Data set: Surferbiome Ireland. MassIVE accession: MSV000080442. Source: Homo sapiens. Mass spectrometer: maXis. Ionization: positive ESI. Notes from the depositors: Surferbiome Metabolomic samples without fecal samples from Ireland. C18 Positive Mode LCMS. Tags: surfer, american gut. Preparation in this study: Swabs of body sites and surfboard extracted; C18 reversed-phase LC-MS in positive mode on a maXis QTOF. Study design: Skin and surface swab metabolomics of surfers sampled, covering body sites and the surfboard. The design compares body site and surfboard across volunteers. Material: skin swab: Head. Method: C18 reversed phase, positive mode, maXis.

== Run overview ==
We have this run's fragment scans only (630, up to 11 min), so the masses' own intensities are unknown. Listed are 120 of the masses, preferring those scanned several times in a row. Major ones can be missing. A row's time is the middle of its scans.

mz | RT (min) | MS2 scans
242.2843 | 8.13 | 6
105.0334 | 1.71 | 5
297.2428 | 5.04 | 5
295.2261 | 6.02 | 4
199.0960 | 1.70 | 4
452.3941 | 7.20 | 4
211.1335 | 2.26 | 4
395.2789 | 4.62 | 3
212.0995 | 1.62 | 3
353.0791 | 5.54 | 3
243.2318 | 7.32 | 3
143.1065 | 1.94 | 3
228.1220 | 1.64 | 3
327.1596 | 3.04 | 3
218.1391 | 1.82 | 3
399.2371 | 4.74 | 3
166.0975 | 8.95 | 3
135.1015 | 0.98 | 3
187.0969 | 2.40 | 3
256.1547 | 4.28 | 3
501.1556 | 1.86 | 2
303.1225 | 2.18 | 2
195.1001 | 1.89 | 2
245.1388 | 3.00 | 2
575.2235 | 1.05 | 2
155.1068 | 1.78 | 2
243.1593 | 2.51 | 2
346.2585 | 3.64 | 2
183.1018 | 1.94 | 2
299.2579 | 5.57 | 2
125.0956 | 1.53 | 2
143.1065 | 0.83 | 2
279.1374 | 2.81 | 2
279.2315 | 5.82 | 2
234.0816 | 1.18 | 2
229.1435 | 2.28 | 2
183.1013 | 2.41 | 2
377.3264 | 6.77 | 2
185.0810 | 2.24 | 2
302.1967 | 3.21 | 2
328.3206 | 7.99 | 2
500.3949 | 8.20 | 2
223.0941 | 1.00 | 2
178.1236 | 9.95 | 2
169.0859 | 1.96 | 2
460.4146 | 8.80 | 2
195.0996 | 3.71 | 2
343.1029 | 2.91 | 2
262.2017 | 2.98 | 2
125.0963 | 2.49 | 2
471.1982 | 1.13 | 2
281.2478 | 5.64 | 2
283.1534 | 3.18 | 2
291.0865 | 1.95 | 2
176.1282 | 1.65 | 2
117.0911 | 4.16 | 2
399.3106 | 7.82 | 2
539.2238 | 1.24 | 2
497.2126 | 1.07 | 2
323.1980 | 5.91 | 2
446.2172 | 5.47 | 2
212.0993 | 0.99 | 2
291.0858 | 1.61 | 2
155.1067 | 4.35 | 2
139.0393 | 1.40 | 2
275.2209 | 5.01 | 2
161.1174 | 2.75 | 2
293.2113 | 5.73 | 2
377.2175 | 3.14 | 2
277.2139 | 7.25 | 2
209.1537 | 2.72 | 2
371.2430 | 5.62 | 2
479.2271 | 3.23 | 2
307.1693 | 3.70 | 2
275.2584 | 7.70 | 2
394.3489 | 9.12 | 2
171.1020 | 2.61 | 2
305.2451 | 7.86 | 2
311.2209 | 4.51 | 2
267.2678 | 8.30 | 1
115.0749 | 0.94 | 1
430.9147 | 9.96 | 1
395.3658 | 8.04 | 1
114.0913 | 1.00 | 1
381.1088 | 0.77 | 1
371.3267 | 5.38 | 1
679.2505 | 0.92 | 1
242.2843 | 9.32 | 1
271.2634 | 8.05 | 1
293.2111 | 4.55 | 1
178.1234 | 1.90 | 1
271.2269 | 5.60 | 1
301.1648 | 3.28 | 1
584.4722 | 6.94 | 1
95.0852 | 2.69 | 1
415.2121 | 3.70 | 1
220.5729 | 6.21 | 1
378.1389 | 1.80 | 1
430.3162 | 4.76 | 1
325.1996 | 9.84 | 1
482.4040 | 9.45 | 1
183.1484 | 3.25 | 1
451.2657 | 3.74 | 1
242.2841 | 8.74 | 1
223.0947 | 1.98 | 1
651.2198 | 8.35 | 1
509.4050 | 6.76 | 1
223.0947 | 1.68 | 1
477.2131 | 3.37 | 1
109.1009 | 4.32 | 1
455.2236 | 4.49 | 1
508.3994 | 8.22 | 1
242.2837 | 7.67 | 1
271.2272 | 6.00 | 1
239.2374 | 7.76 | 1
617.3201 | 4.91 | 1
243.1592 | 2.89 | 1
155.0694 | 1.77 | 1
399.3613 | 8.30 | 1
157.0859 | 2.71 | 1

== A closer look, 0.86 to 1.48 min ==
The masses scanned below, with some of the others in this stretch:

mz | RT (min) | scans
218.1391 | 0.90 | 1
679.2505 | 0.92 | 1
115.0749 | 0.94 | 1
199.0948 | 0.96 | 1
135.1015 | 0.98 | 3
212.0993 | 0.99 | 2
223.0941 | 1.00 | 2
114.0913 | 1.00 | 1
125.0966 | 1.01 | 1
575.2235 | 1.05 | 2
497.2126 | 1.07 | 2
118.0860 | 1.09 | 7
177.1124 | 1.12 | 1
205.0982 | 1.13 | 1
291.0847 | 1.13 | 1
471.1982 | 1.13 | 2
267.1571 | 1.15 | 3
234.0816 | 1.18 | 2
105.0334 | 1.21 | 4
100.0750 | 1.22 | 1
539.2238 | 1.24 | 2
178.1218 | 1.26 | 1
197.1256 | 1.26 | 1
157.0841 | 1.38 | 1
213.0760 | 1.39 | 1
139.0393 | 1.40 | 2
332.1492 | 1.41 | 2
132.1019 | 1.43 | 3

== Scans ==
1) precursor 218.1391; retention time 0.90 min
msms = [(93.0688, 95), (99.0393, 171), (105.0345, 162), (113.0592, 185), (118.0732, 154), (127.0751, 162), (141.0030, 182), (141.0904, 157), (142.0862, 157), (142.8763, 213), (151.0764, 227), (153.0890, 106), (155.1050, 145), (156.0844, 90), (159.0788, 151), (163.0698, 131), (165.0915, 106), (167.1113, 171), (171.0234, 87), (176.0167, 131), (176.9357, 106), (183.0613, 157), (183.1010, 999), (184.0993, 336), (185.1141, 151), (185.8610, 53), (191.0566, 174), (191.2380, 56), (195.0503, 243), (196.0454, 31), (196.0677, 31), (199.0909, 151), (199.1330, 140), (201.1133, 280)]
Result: The ion is C10H20NO4+.

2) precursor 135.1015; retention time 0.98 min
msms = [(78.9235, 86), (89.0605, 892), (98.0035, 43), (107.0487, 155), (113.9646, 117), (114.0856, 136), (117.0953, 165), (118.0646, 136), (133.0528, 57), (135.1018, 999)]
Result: Ion C6H15O3+, likely [M+H]+ of C6H14O3; structure open.
Annotated peaks: 135.1018 = C6H15O3+ (precursor); 89.0605 = C4H9O2+ loss of C2H6O
Ranked candidates for C6H14O3 [M+H]+: 2-(2-Ethoxyethoxy)ethanol, CCOCCOCCO (39%); something else (61%)

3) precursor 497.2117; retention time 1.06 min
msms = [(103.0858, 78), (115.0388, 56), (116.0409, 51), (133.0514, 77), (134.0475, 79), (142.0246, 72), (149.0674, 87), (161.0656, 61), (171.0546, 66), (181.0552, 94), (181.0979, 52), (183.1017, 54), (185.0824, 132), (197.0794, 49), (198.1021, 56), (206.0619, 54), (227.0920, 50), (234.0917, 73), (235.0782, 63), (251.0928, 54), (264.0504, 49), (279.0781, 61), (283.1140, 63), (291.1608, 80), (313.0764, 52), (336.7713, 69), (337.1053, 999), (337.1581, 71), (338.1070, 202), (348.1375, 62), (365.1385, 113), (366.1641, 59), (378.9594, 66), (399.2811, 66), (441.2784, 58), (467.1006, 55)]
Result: Small ions: 115.0388 C5H7O3+, 103.0858 C4H11N2O+. Ranked ion formulas (unconfirmed): C27H33N2O5S+, score 0.17.

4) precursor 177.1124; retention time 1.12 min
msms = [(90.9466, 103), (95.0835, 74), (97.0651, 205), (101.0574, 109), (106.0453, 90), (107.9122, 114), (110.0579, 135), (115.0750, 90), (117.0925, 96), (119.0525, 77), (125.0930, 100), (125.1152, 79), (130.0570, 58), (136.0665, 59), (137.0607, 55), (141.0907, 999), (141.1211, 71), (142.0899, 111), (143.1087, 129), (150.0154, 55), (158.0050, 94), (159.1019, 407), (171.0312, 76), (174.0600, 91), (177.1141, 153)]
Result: Ion C8H17O4+, likely [M+H]+ of C8H16O4; structure open.
Annotated peaks: 177.1141 = C8H17O4+ (precursor); 159.1019 = C8H15O3+ loss of H2O; 141.0907 = C8H13O2+ loss of 2 H2O; 115.0750 = C6H11O2+ loss of C2H6O2; 97.0651 = C6H9O+

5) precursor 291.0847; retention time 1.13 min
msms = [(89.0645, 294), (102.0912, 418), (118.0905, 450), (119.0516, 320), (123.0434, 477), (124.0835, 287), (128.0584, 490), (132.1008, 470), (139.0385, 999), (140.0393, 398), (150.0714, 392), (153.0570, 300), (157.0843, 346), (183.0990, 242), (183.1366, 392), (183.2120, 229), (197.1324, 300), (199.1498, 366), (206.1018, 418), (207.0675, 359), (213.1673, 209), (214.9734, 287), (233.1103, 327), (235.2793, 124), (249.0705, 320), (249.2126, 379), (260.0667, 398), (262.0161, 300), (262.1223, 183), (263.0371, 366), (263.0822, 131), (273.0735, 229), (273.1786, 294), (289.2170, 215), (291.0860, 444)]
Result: Ion formula probably C13H16NaO6+. Much of the strong signal is not assigned to this ion.

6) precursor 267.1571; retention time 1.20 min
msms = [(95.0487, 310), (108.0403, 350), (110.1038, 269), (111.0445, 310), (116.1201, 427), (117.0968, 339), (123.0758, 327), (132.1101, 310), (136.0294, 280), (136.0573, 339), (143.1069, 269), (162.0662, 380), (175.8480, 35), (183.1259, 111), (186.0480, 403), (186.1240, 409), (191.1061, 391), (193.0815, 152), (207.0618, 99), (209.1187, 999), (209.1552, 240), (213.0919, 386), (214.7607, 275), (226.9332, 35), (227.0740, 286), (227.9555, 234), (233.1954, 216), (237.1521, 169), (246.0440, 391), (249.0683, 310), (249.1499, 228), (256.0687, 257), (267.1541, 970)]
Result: Small ions: 143.1069 C8H15O2+.

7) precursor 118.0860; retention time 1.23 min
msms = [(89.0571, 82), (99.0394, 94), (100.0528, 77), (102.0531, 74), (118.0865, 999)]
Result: The ion is C5H12NO2+. A better scan would help confirm this.

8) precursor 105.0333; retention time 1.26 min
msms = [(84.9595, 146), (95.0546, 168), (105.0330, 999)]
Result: Ion formula probably C7H5O+. A better scan would help confirm this.

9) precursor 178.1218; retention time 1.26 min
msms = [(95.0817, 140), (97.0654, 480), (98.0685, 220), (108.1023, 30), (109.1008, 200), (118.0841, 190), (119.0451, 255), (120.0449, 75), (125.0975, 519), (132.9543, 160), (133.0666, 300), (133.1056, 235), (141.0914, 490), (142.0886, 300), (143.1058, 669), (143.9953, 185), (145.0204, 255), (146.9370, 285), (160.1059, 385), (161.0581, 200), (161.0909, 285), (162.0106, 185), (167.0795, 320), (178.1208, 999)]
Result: Small ions: 109.1008 C8H13+, 97.0654 C6H9O+.

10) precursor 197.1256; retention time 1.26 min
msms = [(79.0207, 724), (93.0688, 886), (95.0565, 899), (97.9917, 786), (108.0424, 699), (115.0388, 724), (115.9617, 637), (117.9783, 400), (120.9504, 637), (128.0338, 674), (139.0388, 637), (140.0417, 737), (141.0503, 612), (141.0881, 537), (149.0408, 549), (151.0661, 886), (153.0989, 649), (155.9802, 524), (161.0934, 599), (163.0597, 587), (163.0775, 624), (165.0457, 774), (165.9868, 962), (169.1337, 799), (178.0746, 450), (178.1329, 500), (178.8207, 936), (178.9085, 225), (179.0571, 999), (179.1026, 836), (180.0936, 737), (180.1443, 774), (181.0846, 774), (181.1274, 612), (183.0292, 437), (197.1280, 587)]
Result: Not annotated.

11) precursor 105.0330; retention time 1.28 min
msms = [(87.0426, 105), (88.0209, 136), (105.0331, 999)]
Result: Ion formula probably C7H5O+. May be an in-source fragment.

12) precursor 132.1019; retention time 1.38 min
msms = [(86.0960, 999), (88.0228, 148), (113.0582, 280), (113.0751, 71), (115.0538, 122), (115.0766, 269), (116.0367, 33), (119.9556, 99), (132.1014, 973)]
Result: Ion C6H14NO2+, likely [M+H]+ of C6H13NO2; structure open. A better scan would help confirm this.
Annotated peaks: 132.1014 = C6H14NO2+ (precursor); 86.0960 = C5H12N+ loss of CH2O2
Ranked candidates for C6H13NO2 [M+H]+: Leucine, CC(C)CC(N)C(=O)O (13%); Isoleucine, CCC(C)C(N)C(=O)O (3%); something else (84%)

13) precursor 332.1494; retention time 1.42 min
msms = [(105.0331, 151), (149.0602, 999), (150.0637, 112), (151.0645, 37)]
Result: Ion formula probably C18H22NO5+. This ion alone may not settle the call.
Annotated peaks: 149.0602 = C9H9O2+; 105.0331 = C7H5O+

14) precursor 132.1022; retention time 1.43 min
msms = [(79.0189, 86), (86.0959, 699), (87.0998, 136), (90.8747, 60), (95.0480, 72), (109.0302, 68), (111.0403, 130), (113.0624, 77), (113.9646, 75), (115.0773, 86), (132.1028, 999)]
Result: Ion C6H14NO2+, likely [M+H]+ of C6H13NO2; structure open. Likely class: Carboxylic acids and derivatives. A better scan would help confirm this.
Annotated peaks: 132.1028 = C6H14NO2+ (precursor); 86.0959 = C5H12N+ loss of CH2O2
Ranked candidates for C6H13NO2 [M+H]+: Leucine, CC(C)CC(N)C(=O)O (14%); Isoleucine, CCC(C)C(N)C(=O)O (3%); 2-(propylamino)propanoic acid, CCCNC(C)C(=O)O (3%); something else (80%)

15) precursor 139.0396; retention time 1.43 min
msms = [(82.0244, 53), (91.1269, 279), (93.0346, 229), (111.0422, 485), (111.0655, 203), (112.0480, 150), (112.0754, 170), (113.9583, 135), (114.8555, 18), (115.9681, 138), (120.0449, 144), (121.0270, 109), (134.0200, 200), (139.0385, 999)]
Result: Ion C7H7O3+, likely [M+H]+ of C7H6O3; structure open.

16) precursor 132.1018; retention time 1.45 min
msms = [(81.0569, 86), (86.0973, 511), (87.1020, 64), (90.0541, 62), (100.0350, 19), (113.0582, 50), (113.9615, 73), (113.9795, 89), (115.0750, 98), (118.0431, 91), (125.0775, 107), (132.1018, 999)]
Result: Ion C6H14NO2+, likely [M+H]+ of C6H13NO2; structure open. Likely class: Carboxylic acids and derivatives.
Annotated peaks: 132.1018 = C6H14NO2+ (precursor); 115.0750 = C6H11O2+ loss of NH3; 90.0541 = C3H8NO2+ loss of C3H6; 86.0973 = C5H12N+ loss of CH2O2
Ranked candidates for C6H13NO2 [M+H]+: Leucine, CC(C)CC(N)C(=O)O (15%); Isoleucine, CCC(C)C(N)C(=O)O (4%); 2-(propylamino)propanoic acid, CCCNC(C)C(=O)O (3%); something else (78%)

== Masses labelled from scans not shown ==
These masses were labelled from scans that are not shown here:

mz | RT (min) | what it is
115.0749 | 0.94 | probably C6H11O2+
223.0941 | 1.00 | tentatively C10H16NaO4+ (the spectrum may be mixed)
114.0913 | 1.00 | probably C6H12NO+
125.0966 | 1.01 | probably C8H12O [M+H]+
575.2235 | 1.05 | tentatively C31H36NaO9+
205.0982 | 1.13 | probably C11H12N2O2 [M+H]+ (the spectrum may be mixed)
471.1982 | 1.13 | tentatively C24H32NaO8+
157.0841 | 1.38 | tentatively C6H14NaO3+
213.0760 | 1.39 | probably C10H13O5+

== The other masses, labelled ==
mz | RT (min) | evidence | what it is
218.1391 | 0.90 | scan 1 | probably C10H20NO4+
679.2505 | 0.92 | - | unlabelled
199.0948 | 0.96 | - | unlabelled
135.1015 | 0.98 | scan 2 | probably C6H14O3 [M+H]+
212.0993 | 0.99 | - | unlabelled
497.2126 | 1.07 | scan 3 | unlabelled
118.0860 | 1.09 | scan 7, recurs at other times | probably C5H12NO2+ (perhaps background, or a peak's tail)
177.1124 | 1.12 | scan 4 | probably C8H16O4 [M+H]+
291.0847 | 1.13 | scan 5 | tentatively C13H16NaO6+ (the spectrum may be mixed)
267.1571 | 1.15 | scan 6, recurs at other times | unlabelled (perhaps background, or a peak's tail)
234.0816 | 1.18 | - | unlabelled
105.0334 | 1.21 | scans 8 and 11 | tentatively C7H5O+
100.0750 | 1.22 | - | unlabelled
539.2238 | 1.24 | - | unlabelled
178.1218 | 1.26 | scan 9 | unlabelled
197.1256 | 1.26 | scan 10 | unlabelled
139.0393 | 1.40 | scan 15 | probably C7H6O3 [M+H]+
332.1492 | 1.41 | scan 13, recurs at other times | tentatively C18H22NO5+ (perhaps background, or a peak's tail)
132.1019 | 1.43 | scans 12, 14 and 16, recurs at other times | probably C6H13NO2 [M+H]+ (perhaps background, or a peak's tail)